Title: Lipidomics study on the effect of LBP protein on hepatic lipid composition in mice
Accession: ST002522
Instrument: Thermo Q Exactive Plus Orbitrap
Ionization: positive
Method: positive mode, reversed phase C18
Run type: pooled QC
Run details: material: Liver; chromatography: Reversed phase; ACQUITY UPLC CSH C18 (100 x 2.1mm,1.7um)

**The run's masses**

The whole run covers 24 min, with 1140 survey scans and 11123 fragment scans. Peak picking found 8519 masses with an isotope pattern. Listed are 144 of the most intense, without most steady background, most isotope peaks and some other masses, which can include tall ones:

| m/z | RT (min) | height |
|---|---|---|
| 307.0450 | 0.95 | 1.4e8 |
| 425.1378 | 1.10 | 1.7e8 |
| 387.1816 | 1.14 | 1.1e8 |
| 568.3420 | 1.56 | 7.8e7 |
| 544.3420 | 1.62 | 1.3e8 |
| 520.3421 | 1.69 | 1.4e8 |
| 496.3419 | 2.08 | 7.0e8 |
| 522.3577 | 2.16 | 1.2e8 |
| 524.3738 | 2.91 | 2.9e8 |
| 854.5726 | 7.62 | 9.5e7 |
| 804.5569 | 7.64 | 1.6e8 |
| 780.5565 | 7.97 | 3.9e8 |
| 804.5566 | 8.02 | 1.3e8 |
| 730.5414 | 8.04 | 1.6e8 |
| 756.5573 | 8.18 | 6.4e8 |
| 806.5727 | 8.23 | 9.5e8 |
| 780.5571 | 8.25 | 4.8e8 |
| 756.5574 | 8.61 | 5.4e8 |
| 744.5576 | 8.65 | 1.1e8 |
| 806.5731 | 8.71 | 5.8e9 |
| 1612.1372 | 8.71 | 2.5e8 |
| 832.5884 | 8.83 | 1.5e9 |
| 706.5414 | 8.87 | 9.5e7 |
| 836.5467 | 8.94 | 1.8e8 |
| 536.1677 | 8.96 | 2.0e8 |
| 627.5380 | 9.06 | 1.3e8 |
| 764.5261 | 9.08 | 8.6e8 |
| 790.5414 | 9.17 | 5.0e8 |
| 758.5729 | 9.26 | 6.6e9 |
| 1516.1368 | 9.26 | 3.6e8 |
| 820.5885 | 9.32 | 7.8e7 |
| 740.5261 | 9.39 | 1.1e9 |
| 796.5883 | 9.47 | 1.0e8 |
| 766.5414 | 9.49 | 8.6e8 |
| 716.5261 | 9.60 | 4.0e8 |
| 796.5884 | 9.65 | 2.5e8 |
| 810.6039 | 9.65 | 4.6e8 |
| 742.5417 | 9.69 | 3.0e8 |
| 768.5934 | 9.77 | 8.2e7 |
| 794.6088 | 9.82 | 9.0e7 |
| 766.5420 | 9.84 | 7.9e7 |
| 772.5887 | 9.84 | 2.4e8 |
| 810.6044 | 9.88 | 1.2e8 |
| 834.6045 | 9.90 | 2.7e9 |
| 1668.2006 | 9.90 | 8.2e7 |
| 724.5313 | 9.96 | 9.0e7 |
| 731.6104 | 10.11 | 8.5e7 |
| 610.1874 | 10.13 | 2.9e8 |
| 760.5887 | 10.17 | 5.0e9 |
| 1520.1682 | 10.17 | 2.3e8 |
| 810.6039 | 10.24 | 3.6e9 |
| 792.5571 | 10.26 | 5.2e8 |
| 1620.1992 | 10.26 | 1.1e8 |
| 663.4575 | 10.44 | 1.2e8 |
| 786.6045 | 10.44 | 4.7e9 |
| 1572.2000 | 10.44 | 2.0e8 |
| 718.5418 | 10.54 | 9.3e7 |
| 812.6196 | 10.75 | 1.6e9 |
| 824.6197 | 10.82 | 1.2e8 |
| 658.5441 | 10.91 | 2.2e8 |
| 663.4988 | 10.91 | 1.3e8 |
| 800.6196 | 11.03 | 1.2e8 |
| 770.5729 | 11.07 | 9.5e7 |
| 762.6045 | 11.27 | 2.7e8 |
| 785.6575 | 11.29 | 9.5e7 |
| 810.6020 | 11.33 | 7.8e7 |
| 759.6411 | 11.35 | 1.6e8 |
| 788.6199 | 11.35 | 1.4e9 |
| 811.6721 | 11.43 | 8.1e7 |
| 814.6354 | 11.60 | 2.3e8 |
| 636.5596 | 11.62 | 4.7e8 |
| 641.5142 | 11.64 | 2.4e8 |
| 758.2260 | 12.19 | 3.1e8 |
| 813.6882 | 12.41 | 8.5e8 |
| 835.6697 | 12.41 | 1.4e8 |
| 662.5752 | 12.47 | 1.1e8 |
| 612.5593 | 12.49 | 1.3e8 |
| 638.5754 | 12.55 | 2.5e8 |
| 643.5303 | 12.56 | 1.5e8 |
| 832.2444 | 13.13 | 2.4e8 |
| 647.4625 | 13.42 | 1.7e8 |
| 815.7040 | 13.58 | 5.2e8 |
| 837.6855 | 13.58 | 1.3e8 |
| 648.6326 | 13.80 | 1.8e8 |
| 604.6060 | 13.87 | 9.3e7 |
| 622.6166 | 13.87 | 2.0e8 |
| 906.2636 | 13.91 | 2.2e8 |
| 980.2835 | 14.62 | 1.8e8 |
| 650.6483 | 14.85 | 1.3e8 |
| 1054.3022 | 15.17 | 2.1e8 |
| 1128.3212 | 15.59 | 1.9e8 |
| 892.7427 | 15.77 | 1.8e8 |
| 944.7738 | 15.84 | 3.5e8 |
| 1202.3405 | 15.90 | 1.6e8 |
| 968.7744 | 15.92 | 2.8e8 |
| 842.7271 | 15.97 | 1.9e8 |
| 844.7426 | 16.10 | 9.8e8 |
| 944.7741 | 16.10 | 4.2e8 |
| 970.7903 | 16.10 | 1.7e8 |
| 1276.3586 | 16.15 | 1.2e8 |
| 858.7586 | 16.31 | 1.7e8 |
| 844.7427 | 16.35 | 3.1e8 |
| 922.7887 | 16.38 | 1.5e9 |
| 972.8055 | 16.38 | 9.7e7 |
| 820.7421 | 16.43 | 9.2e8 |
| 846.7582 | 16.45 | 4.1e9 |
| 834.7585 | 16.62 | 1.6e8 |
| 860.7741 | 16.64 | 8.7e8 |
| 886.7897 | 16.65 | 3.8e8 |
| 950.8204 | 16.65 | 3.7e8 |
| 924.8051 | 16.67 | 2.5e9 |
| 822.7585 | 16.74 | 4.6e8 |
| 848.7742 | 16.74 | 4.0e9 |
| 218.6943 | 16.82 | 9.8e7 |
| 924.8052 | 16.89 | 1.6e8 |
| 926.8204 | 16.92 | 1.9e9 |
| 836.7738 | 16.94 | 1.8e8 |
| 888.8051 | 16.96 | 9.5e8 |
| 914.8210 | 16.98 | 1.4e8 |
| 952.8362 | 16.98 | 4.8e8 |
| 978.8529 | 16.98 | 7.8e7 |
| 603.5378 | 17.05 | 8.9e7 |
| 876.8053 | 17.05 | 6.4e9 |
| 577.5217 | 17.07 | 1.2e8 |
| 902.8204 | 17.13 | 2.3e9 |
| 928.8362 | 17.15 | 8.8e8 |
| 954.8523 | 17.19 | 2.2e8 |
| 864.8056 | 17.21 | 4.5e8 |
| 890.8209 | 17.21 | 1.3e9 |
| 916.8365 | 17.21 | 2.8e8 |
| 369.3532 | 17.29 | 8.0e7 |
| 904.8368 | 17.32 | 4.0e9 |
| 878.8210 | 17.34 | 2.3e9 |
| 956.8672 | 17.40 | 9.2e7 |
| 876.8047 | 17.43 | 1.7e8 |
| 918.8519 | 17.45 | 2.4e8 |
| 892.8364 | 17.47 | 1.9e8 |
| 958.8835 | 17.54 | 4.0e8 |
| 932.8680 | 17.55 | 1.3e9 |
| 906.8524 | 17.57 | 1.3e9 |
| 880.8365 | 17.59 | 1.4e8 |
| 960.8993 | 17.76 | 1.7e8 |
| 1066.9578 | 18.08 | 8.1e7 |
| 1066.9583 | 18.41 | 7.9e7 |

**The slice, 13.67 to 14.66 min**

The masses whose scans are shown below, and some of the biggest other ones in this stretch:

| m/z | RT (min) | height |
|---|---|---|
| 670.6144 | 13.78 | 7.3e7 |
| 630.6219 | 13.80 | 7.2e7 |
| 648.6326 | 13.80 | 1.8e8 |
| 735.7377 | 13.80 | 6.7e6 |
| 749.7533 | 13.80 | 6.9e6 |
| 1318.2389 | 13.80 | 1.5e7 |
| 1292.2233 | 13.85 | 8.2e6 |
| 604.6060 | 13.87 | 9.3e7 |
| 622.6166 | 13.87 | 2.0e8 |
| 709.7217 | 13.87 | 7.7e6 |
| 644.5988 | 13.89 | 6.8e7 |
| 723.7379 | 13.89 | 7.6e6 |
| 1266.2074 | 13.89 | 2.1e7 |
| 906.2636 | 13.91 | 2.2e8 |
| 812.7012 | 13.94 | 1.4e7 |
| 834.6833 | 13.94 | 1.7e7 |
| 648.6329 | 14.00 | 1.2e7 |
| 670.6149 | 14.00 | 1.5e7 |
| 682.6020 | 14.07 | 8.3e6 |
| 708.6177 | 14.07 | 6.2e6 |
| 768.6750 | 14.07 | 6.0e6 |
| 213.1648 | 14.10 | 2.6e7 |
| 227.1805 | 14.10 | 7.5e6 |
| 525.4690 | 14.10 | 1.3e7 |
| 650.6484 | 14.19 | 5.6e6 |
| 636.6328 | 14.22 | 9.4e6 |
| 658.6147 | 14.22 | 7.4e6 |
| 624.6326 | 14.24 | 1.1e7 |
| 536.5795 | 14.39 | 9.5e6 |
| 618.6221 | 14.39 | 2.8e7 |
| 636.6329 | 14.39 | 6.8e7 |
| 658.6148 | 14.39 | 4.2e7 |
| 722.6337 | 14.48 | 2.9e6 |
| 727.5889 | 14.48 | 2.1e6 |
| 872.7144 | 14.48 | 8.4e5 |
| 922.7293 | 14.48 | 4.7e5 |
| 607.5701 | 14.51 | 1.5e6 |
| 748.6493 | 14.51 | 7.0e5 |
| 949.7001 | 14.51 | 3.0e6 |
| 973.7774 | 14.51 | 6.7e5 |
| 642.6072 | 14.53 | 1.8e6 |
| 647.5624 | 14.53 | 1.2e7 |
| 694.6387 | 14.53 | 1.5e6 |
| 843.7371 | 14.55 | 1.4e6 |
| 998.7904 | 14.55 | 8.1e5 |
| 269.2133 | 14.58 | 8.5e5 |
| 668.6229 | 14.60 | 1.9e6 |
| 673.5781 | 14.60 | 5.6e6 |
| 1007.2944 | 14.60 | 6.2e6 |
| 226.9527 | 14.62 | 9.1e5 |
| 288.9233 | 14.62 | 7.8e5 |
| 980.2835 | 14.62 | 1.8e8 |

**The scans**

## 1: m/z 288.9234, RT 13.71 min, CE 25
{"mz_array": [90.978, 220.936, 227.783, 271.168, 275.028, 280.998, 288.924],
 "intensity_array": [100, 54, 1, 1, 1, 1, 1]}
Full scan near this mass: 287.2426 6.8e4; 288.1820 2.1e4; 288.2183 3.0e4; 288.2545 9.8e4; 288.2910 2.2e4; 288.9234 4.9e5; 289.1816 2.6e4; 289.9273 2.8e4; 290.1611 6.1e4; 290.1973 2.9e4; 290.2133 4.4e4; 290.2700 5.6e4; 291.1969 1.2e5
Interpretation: Likely inorganic or metal-containing ion. This scan alone may not settle the call.

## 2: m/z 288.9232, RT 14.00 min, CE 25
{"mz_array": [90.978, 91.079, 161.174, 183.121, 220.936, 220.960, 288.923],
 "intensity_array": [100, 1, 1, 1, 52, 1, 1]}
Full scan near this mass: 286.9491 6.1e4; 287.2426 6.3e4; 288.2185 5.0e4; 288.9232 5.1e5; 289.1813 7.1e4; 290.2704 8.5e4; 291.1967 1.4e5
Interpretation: Likely inorganic or metal-containing ion.

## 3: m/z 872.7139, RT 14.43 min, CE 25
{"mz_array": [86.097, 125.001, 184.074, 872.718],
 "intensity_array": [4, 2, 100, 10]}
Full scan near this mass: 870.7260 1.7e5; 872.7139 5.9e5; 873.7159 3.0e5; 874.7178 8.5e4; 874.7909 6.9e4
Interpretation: Ion C50H99NO8P+, likely [M+H]+ of C50H98NO8P; structure open. Class: Glycerophospholipids.
Peaks:
- m/z 86.097 C5H12N+
- m/z 184.074 C5H15NO4P+
- m/z 872.718 C50H99NO8P+ precursor

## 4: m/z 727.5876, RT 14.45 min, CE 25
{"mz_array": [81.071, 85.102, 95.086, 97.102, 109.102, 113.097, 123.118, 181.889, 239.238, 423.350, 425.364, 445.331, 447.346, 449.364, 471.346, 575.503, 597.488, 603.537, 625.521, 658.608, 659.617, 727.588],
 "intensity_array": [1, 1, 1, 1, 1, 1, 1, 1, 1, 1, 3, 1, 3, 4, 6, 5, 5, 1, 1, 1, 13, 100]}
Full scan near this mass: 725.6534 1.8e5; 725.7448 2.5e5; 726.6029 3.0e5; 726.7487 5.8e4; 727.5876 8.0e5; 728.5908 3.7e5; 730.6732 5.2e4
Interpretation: Ion formula probably C44H80NaO6+. Another ion of the same compound would help confirm this.

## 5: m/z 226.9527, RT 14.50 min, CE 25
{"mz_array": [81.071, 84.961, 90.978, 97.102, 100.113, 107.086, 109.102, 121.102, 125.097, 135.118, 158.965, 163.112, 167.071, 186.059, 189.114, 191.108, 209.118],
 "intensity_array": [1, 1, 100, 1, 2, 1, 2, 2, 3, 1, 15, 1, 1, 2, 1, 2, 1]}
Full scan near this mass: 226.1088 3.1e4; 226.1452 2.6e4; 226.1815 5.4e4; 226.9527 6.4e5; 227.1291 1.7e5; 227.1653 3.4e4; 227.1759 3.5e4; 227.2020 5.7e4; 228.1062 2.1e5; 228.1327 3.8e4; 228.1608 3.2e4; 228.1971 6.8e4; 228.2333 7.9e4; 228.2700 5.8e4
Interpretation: Likely salt cluster ion.

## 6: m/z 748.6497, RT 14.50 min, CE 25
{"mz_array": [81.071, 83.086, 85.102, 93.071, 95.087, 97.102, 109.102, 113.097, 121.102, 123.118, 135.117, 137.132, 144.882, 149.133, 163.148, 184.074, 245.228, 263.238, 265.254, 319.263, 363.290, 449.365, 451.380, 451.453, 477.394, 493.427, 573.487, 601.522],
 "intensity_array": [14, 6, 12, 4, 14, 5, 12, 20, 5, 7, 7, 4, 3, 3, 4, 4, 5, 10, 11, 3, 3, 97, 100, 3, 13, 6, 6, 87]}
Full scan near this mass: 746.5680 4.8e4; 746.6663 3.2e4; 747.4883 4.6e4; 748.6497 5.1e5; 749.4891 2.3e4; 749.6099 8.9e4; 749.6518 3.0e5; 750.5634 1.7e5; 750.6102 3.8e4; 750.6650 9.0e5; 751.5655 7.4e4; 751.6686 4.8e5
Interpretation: Lipid: TG 43:3 (C46H82O6, [M+NH4]+).
Peaks:
- m/z 81.071 C6H9+
- m/z 83.086 C6H11+
- m/z 85.102 C6H13+
- m/z 95.087 C7H11+
- m/z 97.102 C7H13+
- m/z 109.102 C8H13+
- m/z 113.097 C7H13O+
- m/z 121.102 C9H13+
- m/z 123.118 C9H15+
- m/z 135.117 C10H15+
- m/z 245.228 C18H29+
- m/z 265.254 C18H33O+
- m/z 449.365 C28H49O4+
- m/z 451.380 C28H51O4+

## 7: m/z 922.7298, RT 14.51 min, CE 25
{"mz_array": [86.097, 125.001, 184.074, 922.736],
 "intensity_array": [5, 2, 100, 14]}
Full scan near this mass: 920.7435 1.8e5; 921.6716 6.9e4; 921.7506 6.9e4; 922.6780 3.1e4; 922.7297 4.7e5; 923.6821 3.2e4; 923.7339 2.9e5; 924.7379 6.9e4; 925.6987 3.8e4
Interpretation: [M+H]+ of PC 46:4, C54H100NO8P.
Peaks:
- m/z 86.097 C5H12N+
- m/z 184.074 C5H15NO4P+
- m/z 922.736 C54H101NO8P+ precursor

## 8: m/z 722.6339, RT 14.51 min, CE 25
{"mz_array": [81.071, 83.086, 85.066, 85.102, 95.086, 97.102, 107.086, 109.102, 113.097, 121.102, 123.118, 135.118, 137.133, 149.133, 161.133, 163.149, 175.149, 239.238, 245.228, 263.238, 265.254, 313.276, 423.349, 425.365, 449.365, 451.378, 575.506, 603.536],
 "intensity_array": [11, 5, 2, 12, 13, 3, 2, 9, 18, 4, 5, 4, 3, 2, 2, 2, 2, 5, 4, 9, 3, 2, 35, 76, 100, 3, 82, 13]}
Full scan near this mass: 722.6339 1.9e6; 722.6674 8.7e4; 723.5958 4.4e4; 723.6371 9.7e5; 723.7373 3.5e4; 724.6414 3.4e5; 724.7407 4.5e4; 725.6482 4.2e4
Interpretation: Level 3: TG 41:2 | C44H80O6 | [M+NH4]+.
Peaks:
- m/z 81.071 C6H9+
- m/z 83.086 C6H11+
- m/z 85.102 C6H13+
- m/z 95.086 C7H11+
- m/z 109.102 C8H13+
- m/z 113.097 C7H13O+
- m/z 123.118 C9H15+
- m/z 135.118 C10H15+
- m/z 239.238 C16H31O+
- m/z 263.238 C18H31O+
- m/z 425.365 C26H49O4+
- m/z 449.365 C28H49O4+
- m/z 575.506 C37H67O4+

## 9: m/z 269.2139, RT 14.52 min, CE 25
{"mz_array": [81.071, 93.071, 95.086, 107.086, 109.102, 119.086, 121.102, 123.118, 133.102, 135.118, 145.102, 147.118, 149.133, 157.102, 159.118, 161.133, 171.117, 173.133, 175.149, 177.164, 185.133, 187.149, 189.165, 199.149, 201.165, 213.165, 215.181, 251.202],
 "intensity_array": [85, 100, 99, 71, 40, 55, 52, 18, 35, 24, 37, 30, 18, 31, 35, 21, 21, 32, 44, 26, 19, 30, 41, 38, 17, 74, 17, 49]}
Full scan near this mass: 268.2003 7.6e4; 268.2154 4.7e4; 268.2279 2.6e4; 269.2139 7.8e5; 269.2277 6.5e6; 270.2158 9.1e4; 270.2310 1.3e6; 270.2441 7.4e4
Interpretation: Ion formula probably C16H29O3+. The spectrum may be mixed.
Peaks:
- m/z 81.071 C6H9+
- m/z 93.071 C7H9+
- m/z 95.086 C7H11+
- m/z 107.086 C8H11+
- m/z 109.102 C8H13+
- m/z 119.086 C9H11+
- m/z 121.102 C9H13+
- m/z 123.118 C9H15+
- m/z 133.102 C10H13+
- m/z 135.118 C10H15+
- m/z 145.102 C11H13+
- m/z 147.118 C11H15+
- m/z 149.133 C11H17+
- m/z 171.117 C13H15+
- m/z 173.133 C13H17+
- m/z 175.149 C13H19+
- m/z 177.164 C13H21+
- m/z 185.133 C14H17+
- m/z 187.149 C14H19+
- m/z 189.165 C14H21+
- m/z 199.149 C15H19+
- m/z 201.165 C15H21+
- m/z 215.181 C16H23+

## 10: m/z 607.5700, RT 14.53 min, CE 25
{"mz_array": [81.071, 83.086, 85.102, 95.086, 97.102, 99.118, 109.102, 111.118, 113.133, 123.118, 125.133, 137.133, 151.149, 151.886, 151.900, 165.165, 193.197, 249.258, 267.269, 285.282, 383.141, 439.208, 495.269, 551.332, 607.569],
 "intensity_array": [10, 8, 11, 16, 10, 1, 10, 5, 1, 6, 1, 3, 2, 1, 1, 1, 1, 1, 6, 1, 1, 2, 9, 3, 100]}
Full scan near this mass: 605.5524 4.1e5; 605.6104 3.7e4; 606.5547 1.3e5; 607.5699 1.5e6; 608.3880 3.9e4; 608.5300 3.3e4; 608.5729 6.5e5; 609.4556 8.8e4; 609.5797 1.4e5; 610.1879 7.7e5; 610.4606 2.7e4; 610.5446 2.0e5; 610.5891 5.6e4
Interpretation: Ion formula probably C39H75O4+.
Peaks:
- m/z 81.071 C6H9+
- m/z 83.086 C6H11+
- m/z 85.102 C6H13+
- m/z 95.086 C7H11+
- m/z 97.102 C7H13+
- m/z 99.118 C7H15+
- m/z 109.102 C8H13+
- m/z 111.118 C8H15+
- m/z 113.133 C8H17+
- m/z 123.118 C9H15+
- m/z 125.133 C9H17+
- m/z 137.133 C10H17+
- m/z 151.149 C11H19+
- m/z 165.165 C12H21+
- m/z 285.282 C18H37O2+
- m/z 607.569 C39H75O4+ precursor

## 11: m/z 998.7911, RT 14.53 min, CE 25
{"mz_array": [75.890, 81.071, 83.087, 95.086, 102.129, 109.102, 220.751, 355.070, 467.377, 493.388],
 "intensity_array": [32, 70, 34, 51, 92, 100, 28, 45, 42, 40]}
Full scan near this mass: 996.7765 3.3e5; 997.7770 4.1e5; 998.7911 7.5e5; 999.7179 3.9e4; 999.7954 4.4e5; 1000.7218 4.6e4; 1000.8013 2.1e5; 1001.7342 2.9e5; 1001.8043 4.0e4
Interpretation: A weak lead: Hex2Cer 45:1;O2, C57H109NO13, [M+H-H2O]+.
Peaks:
- m/z 81.071 C6H9+
- m/z 83.087 C6H11+
- m/z 95.086 C7H11+
- m/z 102.129 C6H16N+
- m/z 109.102 C8H13+
- m/z 355.070 C15H15O10+
- m/z 467.377 C28H51O5+
- m/z 493.388 C37H49+

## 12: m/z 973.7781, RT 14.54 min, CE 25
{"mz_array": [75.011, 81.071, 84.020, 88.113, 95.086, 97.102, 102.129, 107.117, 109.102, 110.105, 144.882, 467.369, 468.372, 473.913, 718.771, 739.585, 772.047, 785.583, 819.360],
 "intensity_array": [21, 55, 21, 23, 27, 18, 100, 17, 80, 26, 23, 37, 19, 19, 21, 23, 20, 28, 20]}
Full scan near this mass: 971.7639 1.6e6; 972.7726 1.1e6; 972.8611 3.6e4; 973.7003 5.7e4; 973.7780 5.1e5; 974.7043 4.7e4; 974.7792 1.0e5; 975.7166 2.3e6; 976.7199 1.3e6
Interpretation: Low-mass fragments fit 109.102 C8H13+, 102.129 C6H16N+, 97.102 C7H13+, 95.086 C7H11+, 88.113 C5H14N+, 81.071 C6H9+. Formula: undetermined. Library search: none.

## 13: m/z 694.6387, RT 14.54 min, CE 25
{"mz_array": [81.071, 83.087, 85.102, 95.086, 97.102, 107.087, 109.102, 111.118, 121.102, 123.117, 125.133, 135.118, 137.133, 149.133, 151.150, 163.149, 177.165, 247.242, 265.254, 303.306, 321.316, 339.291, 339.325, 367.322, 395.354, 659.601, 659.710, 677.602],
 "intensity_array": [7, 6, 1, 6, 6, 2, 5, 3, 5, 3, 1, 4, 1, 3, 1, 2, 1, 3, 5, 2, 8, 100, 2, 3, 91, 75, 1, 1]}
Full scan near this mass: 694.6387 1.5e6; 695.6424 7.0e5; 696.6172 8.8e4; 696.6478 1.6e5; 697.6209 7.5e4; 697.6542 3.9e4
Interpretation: Lipid: DG 18:1_22:1 (C43H80O5, [M+NH4]+).
Peaks:
- m/z 81.071 C6H9+
- m/z 83.087 C6H11+
- m/z 95.086 C7H11+
- m/z 97.102 C7H13+
- m/z 109.102 C8H13+
- m/z 121.102 C9H13+
- m/z 135.118 C10H15+
- m/z 265.254 C18H33O+
- m/z 339.291 C21H39O3+
- m/z 395.354 C25H47O3+
- m/z 659.601 C43H79O4+

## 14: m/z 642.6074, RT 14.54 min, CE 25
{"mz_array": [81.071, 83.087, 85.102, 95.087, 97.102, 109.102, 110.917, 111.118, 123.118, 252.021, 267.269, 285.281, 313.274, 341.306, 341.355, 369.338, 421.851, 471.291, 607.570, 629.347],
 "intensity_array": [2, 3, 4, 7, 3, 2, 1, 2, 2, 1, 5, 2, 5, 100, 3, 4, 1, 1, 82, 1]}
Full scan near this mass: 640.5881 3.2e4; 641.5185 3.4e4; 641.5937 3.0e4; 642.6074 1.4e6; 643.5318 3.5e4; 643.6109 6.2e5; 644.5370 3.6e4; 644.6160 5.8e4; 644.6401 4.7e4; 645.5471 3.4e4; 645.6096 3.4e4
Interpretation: Level 3: DG 18:0_18:0 | C39H76O5 | [M+NH4]+.
Peaks:
- m/z 85.102 C6H13+
- m/z 95.087 C7H11+
- m/z 607.570 C39H75O4+

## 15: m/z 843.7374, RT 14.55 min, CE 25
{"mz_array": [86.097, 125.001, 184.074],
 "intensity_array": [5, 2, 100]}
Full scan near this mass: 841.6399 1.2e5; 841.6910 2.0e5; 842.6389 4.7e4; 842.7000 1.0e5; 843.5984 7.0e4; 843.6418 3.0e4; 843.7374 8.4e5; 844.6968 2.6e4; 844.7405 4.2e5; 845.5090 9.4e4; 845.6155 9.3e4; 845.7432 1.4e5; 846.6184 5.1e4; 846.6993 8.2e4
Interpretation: Composition C49H100N2O6P+; not identified further. Class: Sphingolipids.
Peaks:
- m/z 86.097 C5H12N+
- m/z 184.074 C5H15NO4P+

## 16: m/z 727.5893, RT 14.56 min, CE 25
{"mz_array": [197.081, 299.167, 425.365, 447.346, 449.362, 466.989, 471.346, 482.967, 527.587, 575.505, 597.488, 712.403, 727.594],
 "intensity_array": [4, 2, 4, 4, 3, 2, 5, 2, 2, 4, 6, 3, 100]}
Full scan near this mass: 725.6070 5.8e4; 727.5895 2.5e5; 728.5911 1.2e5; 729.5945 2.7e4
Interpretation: Comes out with scan 8, and the two masses fit one molecule, C44H80O6, as [M+NH4]+ there and [M+Na]+ here. The ion is then C44H80NaO6+.

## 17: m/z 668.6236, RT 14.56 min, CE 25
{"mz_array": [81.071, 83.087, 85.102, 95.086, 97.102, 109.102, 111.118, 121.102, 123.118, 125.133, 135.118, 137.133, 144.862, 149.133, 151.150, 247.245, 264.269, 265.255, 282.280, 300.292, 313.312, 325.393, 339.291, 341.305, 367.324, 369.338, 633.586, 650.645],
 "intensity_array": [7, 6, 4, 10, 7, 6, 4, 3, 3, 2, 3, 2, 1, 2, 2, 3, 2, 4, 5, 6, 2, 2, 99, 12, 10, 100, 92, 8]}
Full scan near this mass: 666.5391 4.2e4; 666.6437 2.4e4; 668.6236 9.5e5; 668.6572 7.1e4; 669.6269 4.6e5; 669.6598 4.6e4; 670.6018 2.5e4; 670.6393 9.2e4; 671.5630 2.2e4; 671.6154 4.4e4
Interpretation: [M+NH4]+ of DG 18:1_20:0, C41H78O5 (rule-based lipid annotation).
Peaks:
- m/z 81.071 C6H9+
- m/z 83.087 C6H11+
- m/z 95.086 C7H11+
- m/z 97.102 C7H13+
- m/z 109.102 C8H13+
- m/z 111.118 C8H15+
- m/z 265.255 C18H33O+
- m/z 300.292 C18H38NO2+
- m/z 367.324 C23H43O3+
- m/z 369.338 C23H45O3+
- m/z 633.586 C41H77O4+

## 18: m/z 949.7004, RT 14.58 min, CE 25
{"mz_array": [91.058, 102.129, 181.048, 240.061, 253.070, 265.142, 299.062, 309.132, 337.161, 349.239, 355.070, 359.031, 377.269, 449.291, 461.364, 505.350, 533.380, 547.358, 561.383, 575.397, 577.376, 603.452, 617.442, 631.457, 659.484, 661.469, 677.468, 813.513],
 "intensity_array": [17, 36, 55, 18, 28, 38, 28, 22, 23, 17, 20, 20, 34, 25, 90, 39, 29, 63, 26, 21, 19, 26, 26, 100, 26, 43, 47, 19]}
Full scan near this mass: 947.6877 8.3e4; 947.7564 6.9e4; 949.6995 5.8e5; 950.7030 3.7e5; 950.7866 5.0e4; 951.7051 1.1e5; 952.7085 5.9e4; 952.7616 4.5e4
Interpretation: Low-mass fragments fit 102.129 C6H16N+. Formula: undetermined. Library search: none.

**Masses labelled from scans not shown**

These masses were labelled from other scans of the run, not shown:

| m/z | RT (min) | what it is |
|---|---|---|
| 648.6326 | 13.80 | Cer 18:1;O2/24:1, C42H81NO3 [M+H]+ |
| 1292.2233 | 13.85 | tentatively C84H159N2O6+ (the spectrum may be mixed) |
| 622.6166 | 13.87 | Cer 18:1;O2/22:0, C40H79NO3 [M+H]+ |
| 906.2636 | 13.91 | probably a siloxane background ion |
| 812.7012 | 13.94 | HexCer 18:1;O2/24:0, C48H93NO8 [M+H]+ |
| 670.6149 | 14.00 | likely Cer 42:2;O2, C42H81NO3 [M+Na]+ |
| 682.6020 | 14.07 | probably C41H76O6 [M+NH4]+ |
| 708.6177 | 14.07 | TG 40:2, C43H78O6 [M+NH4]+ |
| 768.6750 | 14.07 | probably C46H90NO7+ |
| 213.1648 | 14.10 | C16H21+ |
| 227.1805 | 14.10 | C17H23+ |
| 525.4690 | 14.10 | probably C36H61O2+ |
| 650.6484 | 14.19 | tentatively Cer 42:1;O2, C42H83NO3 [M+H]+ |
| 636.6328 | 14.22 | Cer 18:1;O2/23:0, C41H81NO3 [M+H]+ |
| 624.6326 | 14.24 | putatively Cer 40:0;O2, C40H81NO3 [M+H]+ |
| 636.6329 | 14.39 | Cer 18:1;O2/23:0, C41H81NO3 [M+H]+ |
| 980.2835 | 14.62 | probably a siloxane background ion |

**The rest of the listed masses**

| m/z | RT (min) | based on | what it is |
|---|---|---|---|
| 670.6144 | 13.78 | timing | probably [M+Na]+ of the molecule that gives 648.6326 (Cer 18:1;O2/24:1) |
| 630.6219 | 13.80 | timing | probably [M+H-H2O]+ of the molecule that gives 648.6326 (Cer 18:1;O2/24:1) |
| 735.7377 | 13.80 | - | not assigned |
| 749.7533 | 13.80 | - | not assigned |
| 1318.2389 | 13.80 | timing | probably [2M+Na]+ of the molecule that gives 648.6326 (Cer 18:1;O2/24:1) |
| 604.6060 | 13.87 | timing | probably [M+H-H2O]+ of the molecule that gives 622.6166 (Cer 18:1;O2/22:0) |
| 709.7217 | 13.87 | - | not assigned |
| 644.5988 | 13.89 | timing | probably [M+Na]+ of the molecule that gives 622.6166 (Cer 18:1;O2/22:0) |
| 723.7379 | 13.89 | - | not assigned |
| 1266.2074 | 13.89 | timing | probably [2M+Na]+ of the molecule that gives 622.6166 (Cer 18:1;O2/22:0) |
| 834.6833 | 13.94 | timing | probably [M+Na]+ of the molecule that gives 812.7012 (HexCer 18:1;O2/24:0) |
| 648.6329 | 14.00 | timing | probably [M+H]+ of the molecule that gives 670.6149 (likely Cer 42:2;O2) |
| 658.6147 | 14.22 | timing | probably [M+Na]+ of the molecule that gives 636.6328 (Cer 18:1;O2/23:0) |
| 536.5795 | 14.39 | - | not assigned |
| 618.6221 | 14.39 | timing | probably [M+H-H2O]+ of the molecule that gives 636.6329 (Cer 18:1;O2/23:0) |
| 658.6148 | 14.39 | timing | probably [M+Na]+ of the molecule that gives 636.6329 (Cer 18:1;O2/23:0) |
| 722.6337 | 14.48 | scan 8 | TG 41:2, C44H80O6 [M+NH4]+ |
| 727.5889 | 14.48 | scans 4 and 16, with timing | probably [M+Na]+ of the molecule that gives 722.6337 (TG 41:2) |
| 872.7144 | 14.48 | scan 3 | probably C50H98NO8P [M+H]+ |
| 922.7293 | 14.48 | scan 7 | PC 46:4, C54H100NO8P [M+H]+ |
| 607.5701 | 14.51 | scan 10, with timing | probably [M+H-H2O]+ of the molecule that gives 642.6072 (DG 18:0_18:0) |
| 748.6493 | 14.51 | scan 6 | TG 43:3, C46H82O6 [M+NH4]+ |
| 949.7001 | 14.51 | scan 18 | not assigned |
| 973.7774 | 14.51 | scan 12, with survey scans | probably an isotope peak of 972.7720 |
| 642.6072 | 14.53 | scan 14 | DG 18:0_18:0, C39H76O5 [M+NH4]+ |
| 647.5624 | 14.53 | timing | probably [M+Na]+ of the molecule that gives 642.6072 (DG 18:0_18:0) |
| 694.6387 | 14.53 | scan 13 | DG 18:1_22:1, C43H80O5 [M+NH4]+ |
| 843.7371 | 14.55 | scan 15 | C49H100N2O6P+ |
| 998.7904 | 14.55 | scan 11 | tentatively Hex2Cer 45:1;O2, C57H109NO13 [M+H-H2O]+ |
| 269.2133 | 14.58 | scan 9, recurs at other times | tentatively C16H29O3+ (the spectrum may be mixed) (perhaps background, or a peak's tail) |
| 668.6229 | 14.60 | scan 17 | DG 18:1_20:0, C41H78O5 [M+NH4]+ |
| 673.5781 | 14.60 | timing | probably [M+Na]+ of the molecule that gives 668.6229 (DG 18:1_20:0) |
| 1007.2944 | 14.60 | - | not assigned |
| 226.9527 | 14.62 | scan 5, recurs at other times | probably a salt cluster ion (perhaps background, or a peak's tail) |
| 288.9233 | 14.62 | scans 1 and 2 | probably an inorganic or metal-containing ion |

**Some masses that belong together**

- At 13.80 min, 4 masses probably come from one molecule, Cer 18:1;O2/24:1 (C42H81NO3): 648.6326 [M+H]+, 670.6144 [M+Na]+, 630.6219 [M+H-H2O]+ and 1318.2389 [2M+Na]+.
- At 13.87 min, 4 masses probably come from one molecule, Cer 18:1;O2/22:0 (C40H79NO3): 622.6166 [M+H]+, 644.5988 [M+Na]+, 604.6060 [M+H-H2O]+ and 1266.2074 [2M+Na]+.
- At 13.94 min, 2 masses probably come from one molecule, HexCer 18:1;O2/24:0 (C48H93NO8): 812.7012 [M+H]+ and 834.6833 [M+Na]+.
- At 14.00 min, 2 masses probably come from one molecule, likely Cer 42:2;O2 (C42H81NO3): 670.6149 [M+Na]+ and 648.6329 [M+H]+.
- At 14.22 min, 2 masses probably come from one molecule, Cer 18:1;O2/23:0 (C41H81NO3): 636.6328 [M+H]+ and 658.6147 [M+Na]+.
- At 14.39 min, 3 masses probably come from one molecule, Cer 18:1;O2/23:0 (C41H81NO3): 636.6329 [M+H]+, 658.6148 [M+Na]+ and 618.6221 [M+H-H2O]+.
- At 14.48 min, 2 masses probably come from one molecule, TG 41:2 (C44H80O6): 722.6337 [M+NH4]+ and 727.5889 [M+Na]+.
- At 14.53 min, 3 masses probably come from one molecule, DG 18:0_18:0 (C39H76O5): 642.6072 [M+NH4]+, 647.5624 [M+Na]+ and 607.5701 [M+H-H2O]+.
- At 14.60 min, 2 masses probably come from one molecule, DG 18:1_20:0 (C41H78O5): 668.6229 [M+NH4]+ and 673.5781 [M+Na]+.